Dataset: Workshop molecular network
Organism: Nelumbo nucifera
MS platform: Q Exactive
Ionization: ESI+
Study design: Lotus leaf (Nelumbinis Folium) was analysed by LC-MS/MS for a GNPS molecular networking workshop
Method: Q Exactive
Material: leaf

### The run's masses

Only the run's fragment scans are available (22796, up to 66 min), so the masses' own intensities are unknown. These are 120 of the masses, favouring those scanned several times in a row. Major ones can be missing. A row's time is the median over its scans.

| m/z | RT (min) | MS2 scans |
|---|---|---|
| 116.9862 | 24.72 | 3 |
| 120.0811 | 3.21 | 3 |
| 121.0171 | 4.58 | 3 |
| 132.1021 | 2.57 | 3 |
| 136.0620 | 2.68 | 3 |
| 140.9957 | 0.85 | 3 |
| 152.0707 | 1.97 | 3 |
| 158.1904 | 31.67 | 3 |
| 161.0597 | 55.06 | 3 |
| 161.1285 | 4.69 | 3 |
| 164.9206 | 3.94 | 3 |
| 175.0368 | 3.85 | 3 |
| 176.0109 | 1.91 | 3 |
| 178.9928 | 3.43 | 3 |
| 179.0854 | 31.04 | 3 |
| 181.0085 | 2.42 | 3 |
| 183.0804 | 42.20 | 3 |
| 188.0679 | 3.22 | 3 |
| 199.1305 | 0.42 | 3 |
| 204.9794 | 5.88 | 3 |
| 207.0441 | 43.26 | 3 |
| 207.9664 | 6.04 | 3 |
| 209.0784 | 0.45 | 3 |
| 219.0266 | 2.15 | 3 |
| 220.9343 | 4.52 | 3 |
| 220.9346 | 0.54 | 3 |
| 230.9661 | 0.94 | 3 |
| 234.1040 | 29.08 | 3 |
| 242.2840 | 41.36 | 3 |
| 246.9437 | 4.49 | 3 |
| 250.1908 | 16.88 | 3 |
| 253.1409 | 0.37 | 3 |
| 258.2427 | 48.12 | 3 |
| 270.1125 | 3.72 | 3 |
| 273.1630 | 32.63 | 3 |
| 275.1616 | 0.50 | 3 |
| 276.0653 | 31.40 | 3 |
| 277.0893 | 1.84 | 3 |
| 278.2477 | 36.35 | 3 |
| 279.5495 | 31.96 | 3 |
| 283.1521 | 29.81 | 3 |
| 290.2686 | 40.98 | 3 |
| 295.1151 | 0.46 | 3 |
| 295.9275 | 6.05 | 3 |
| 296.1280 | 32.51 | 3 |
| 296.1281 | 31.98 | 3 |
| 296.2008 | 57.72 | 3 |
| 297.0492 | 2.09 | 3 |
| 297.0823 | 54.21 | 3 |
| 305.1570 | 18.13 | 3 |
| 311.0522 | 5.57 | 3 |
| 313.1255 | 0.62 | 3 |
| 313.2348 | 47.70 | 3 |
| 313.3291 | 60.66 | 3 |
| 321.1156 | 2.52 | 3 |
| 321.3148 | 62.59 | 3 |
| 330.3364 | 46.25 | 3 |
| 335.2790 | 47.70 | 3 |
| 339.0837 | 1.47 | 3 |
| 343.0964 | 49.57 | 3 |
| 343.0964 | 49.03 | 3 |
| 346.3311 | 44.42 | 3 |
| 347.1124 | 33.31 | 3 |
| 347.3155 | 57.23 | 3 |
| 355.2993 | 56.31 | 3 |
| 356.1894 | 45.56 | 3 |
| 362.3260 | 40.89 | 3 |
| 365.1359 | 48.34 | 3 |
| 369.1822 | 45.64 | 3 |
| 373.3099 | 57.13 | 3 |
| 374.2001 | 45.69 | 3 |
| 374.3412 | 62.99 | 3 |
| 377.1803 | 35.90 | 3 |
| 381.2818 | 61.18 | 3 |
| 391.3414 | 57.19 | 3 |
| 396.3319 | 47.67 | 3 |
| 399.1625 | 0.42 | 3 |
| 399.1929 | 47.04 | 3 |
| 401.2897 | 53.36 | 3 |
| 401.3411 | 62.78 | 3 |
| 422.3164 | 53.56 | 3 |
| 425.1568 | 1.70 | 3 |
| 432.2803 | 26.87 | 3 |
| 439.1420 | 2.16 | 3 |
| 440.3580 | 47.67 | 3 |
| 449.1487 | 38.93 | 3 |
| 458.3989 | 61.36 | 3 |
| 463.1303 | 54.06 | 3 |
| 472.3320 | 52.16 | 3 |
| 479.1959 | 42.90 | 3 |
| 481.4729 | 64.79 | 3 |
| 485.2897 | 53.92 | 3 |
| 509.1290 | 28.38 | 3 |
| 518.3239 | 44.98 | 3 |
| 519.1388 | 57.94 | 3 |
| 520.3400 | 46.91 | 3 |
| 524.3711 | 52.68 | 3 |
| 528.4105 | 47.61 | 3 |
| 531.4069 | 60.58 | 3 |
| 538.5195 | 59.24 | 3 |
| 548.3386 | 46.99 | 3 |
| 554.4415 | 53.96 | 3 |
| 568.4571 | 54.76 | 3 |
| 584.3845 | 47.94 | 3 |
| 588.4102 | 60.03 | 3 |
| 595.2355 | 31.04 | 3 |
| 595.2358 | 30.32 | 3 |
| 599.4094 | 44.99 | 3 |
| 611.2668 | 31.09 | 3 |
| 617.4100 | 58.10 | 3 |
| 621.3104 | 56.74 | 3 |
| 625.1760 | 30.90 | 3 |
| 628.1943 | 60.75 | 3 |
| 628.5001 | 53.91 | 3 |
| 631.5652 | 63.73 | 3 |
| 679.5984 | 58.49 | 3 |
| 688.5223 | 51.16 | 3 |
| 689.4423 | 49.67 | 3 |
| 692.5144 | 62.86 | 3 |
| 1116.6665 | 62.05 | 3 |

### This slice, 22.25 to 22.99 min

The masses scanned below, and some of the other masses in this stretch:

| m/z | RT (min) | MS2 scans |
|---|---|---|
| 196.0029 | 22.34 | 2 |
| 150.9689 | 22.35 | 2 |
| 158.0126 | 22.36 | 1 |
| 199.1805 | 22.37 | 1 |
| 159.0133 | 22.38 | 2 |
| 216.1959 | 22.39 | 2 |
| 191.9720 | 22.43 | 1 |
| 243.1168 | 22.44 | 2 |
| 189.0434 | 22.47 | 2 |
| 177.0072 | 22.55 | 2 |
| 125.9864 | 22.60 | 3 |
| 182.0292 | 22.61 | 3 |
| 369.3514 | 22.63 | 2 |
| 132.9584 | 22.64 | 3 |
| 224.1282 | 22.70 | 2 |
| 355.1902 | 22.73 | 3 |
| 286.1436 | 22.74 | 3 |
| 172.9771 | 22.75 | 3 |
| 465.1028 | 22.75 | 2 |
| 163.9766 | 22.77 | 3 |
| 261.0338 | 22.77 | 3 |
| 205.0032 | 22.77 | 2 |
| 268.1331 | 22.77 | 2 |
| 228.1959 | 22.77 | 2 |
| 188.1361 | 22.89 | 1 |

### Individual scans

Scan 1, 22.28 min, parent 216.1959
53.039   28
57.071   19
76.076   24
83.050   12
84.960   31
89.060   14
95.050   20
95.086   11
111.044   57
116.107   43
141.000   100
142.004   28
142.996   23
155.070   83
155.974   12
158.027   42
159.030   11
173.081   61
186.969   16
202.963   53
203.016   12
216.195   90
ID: Tentative composition C12H26NO2+. Some main peaks are unassigned, so the spectrum may be mixed.

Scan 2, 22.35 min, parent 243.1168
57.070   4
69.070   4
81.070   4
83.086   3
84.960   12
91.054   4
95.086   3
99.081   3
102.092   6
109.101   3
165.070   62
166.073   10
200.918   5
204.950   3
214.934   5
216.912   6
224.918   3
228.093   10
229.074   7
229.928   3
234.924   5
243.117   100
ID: Tentatively Triphenylmethanol, OC(c1ccccc1)(c1ccccc1)c1ccccc1 (C19H16O, [M+H-H2O]+).
Assigned peaks:
243.117 precursor
228.093 C18H12+•
165.070 C13H9+ loss of C6H6
91.054 C7H7+
Candidates, with the chance of each:
Triphenylmethanol, OC(c1ccccc1)(c1ccccc1)c1ccccc1 as [M+H-H2O]+ 0.56
9-phenyl-9H-fluorene, c1ccc(C2c3ccccc3-c3ccccc32)cc1 as [M+H]+ 0.03
other 0.41

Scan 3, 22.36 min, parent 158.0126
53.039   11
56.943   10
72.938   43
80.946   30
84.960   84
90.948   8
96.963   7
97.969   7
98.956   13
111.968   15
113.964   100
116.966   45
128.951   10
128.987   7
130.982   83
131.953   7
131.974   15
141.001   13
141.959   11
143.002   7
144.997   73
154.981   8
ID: Likely inorganic or metal-containing ion.

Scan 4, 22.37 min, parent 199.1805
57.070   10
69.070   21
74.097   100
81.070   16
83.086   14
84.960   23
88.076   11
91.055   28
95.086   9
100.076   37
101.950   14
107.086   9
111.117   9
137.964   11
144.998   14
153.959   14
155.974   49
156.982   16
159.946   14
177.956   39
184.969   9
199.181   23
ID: Tentative composition C11H23N2O+. The call may need more than this one scan.
Assigned peaks:
199.181 precursor
111.117 C8H15+ loss of C3H8N2O
107.086 C8H11+
100.076 C5H10NO+ loss of C6H13N
95.086 C7H11+
91.055 C7H7+
88.076 C4H10NO+
83.086 C6H11+
81.070 C6H9+
74.097 C4H12N+
69.070 C5H9+
57.070 C4H9+
Candidates for C11H22N2O [M+H]+, with the chance of each:
3-cyclohexyl-1,1-diethylurea, CCN(CC)C(=O)NC1CCCCC1 0.23
other 0.77

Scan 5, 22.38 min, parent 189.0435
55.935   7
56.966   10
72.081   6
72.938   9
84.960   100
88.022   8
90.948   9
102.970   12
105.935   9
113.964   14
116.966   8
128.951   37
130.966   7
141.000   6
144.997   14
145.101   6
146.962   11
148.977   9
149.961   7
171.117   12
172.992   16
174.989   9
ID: Small ions: 72.081 C4H10N+.

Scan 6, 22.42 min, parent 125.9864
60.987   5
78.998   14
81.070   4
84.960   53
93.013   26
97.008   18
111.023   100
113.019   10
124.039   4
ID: Likely calcium adduct ion: CaC3H4NO2+.

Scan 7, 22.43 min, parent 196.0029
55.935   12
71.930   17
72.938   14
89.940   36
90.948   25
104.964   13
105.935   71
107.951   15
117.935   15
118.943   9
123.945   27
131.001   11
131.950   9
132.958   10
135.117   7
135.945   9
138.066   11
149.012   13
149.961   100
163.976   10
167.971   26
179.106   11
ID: Likely inorganic or metal-containing ion.

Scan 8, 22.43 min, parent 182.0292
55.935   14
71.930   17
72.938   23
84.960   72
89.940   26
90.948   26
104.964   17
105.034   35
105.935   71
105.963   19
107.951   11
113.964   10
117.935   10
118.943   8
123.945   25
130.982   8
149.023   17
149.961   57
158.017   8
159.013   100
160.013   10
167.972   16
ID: Likely inorganic or metal-containing ion.

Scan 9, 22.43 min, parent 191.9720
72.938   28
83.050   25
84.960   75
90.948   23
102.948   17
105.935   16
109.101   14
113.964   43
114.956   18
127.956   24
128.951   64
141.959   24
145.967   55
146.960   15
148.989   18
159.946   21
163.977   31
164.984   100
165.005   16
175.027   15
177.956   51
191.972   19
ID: Likely inorganic or metal-containing ion.

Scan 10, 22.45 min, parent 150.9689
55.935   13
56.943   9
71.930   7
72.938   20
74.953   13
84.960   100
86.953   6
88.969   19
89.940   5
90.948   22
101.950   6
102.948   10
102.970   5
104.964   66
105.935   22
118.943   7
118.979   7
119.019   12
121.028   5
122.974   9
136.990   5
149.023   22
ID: Likely inorganic or metal-containing ion.

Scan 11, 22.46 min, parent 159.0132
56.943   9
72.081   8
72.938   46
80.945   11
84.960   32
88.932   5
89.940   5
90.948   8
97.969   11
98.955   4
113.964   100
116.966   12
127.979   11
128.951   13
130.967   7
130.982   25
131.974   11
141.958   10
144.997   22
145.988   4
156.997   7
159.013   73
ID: Likely inorganic or metal-containing ion.

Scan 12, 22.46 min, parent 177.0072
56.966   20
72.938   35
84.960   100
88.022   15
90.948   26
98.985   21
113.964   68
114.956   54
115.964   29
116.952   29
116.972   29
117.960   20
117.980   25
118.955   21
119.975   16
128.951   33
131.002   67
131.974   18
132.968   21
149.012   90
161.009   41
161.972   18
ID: Likely inorganic or metal-containing ion.

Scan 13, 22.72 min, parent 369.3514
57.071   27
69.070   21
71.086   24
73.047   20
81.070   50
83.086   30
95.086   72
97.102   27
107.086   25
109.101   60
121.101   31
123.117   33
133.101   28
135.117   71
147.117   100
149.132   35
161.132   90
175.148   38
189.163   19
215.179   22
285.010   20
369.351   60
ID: The ion is C27H45+.
Assigned peaks:
369.351 precursor
215.179 C16H23+
189.163 C14H21+
175.148 C13H19+
161.132 C12H17+
149.132 C11H17+
147.117 C11H15+
135.117 C10H15+
133.101 C10H13+
123.117 C9H15+
121.101 C9H13+
109.101 C8H13+
107.086 C8H11+
97.102 C7H13+
95.086 C7H11+
83.086 C6H11+
81.070 C6H9+
71.086 C5H11+
69.070 C5H9+
57.071 C4H9+

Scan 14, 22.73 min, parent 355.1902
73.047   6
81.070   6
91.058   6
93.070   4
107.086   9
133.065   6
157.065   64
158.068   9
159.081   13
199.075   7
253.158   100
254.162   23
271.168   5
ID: Ion C22H27O4+, likely [M+H]+ of C22H26O4; structure open. Likely class: Steroids and steroid derivatives.
Assigned peaks:
253.158 C18H21O+
199.075 C13H11O2+
159.081 C11H11O+
157.065 C11H9O+
133.065 C9H9O+
107.086 C8H11+
93.070 C7H9+
81.070 C6H9+
Candidates for C22H26O4 [M+H]+, with the chance of each:
CC(=O)Oc1ccc2c(c1)CCC1C2=CCC2(C)C(OC(C)=O)CCC12 0.37
other 0.63

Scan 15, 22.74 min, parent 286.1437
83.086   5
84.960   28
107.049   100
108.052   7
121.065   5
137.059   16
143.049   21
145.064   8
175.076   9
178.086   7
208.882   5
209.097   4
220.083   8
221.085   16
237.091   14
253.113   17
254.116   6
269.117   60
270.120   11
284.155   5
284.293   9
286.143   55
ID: The ion is C17H20NO3+. Likely class: Isoquinolines and derivatives.
Assigned peaks:
286.143 precursor
269.117 C17H17O3+ loss of NH3
237.091 C16H13O2+
209.097 C15H13O+ loss of C2H7NO2
178.086 C10H12NO2+
175.076 C11H11O2+
145.064 C10H9O+
143.049 C10H7O+
137.059 C8H9O2+
121.065 C8H9O+
107.049 C7H7O+
83.086 C6H11+

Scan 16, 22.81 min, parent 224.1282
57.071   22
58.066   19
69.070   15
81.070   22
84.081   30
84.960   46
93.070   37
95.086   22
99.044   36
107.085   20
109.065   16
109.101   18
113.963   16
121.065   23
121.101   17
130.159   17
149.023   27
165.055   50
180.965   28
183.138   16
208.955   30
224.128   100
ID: Tentative composition C12H18NO3+.
Assigned peaks:
224.128 precursor
165.055 C9H9O3+ loss of C3H9N
121.101 C9H13+
121.065 C8H9O+
109.101 C8H13+
109.065 C7H9O+
107.085 C8H11+
99.044 C5H7O2+
95.086 C7H11+
93.070 C7H9+
81.070 C6H9+
69.070 C5H9+
57.071 C4H9+

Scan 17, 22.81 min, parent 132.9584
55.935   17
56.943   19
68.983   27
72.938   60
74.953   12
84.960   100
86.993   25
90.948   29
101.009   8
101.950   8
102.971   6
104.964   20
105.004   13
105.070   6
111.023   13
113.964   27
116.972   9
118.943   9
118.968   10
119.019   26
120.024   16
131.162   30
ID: Likely inorganic or metal-containing ion.

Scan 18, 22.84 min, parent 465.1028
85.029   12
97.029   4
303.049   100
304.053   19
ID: The ion is C21H21O12+.

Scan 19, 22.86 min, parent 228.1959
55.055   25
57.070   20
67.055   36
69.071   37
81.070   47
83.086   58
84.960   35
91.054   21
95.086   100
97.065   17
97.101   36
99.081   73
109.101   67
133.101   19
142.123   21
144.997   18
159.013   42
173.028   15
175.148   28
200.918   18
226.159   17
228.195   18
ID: The ion is C13H26NO2+.
Assigned peaks:
228.195 precursor
175.148 C13H19+ loss of 2 H2O + NH3
133.101 C10H13+
109.101 C8H13+
99.081 C6H11O+
97.101 C7H13+
97.065 C6H9O+
95.086 C7H11+
91.054 C7H7+
83.086 C6H11+
81.070 C6H9+
69.071 C5H9+
67.055 C5H7+
57.070 C4H9+
55.055 C4H7+

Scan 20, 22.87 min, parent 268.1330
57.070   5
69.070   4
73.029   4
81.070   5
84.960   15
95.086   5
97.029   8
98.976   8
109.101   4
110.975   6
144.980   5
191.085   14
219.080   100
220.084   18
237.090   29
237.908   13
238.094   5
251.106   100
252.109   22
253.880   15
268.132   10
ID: The ion is C17H18NO2+.
Assigned peaks:
268.132 precursor
251.106 C17H15O2+ loss of NH3
237.090 C16H13O2+ loss of CH5N
219.080 C16H11O+
191.085 C15H11+ loss of C2H7NO2
109.101 C8H13+
97.029 C5H5O2+
95.086 C7H11+
81.070 C6H9+
73.029 C3H5O2+
69.070 C5H9+
57.070 C4H9+

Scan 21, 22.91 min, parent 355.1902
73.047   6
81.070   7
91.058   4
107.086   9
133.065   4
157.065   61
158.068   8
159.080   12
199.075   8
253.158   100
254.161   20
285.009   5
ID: Ion C22H27O4+, likely [M+H]+ of C22H26O4; structure open. Likely class: Steroids and steroid derivatives.
Assigned peaks:
253.158 C18H21O+
199.075 C13H11O2+
159.080 C11H11O+
157.065 C11H9O+
133.065 C9H9O+
107.086 C8H11+
81.070 C6H9+
Candidates for C22H26O4 [M+H]+, with the chance of each:
CC(=O)Oc1ccc2c(c1)CCC1C2=CCC2(C)C(OC(C)=O)CCC12 0.37
other 0.63

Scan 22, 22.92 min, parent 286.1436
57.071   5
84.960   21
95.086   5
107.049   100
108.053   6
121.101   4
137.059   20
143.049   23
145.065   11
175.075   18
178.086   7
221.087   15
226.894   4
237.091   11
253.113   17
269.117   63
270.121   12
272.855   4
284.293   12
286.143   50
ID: Formula C17H19NO3, ion [M+H]+. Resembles Coclaurine (COc1cc2c(cc1O)C(Cc1ccc(O)cc1)NCC2) but not peak for peak; possibly an isomer.
Assigned peaks:
286.143 precursor
269.117 C17H17O3+ loss of NH3
237.091 C16H13O2+
178.086 C10H12NO2+
175.075 C11H11O2+
145.065 C10H9O+
143.049 C10H7O+
137.059 C8H9O2+
107.049 C7H7O+

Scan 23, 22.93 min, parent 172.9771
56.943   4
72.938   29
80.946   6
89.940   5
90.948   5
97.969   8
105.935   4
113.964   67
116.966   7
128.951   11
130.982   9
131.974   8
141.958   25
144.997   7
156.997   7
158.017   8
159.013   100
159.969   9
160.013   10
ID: Likely inorganic or metal-containing ion.

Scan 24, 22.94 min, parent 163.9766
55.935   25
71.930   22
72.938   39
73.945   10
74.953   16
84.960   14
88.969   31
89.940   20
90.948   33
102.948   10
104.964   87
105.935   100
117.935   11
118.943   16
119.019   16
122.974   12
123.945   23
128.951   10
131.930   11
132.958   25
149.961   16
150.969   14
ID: Likely inorganic or metal-containing ion.

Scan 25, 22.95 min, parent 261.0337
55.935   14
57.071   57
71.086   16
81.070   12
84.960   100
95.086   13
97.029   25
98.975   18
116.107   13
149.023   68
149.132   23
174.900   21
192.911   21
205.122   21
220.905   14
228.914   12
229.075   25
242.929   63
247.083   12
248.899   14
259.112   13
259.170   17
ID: Unassigned.

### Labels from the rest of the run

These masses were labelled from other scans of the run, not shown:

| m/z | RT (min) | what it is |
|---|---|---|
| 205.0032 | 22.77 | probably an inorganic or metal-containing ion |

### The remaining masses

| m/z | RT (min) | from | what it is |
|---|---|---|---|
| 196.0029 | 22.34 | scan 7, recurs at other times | probably an inorganic or metal-containing ion (perhaps background, or a peak's tail) |
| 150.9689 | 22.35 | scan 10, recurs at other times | probably an inorganic or metal-containing ion (perhaps background, or a peak's tail) |
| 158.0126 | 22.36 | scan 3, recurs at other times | probably an inorganic or metal-containing ion (perhaps background, or a peak's tail) |
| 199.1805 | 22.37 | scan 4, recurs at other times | tentatively C11H23N2O+ (perhaps background, or a peak's tail) |
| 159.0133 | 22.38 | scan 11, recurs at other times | probably an inorganic or metal-containing ion (perhaps background, or a peak's tail) |
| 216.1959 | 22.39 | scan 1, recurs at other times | tentatively C12H26NO2+ (the spectrum may be mixed) (perhaps background, or a peak's tail) |
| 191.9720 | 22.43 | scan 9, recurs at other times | probably an inorganic or metal-containing ion (perhaps background, or a peak's tail) |
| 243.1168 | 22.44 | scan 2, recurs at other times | tentatively Triphenylmethanol, C19H16O [M+H-H2O]+ (perhaps background, or a peak's tail) |
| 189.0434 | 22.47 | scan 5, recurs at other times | unknown (perhaps background, or a peak's tail) |
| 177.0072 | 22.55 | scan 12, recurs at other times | probably an inorganic or metal-containing ion (perhaps background, or a peak's tail) |
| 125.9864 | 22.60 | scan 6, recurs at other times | probably a calcium adduct ion (perhaps background, or a peak's tail) |
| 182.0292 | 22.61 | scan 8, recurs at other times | probably an inorganic or metal-containing ion (perhaps background, or a peak's tail) |
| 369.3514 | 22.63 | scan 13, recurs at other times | C27H45+ (perhaps background, or a peak's tail) |
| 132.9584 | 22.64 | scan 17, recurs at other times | probably an inorganic or metal-containing ion (perhaps background, or a peak's tail) |
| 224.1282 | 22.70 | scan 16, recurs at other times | tentatively C12H18NO3+ (perhaps background, or a peak's tail) |
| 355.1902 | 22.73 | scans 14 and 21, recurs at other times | probably C22H26O4 [M+H]+ (perhaps background, or a peak's tail) |
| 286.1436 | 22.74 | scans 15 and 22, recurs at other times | tentatively Coclaurine or an isomer, C17H19NO3 [M+H]+ (perhaps background, or a peak's tail) |
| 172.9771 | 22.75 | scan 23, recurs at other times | probably an inorganic or metal-containing ion (perhaps background, or a peak's tail) |
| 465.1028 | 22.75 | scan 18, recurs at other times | probably C21H21O12+ (perhaps background, or a peak's tail) |
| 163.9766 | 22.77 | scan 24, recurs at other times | probably an inorganic or metal-containing ion (perhaps background, or a peak's tail) |
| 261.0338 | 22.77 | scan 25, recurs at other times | unknown (perhaps background, or a peak's tail) |
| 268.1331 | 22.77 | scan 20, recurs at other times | C17H18NO2+ (perhaps background, or a peak's tail) |
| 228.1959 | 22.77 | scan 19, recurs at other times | C13H26NO2+ (perhaps background, or a peak's tail) |
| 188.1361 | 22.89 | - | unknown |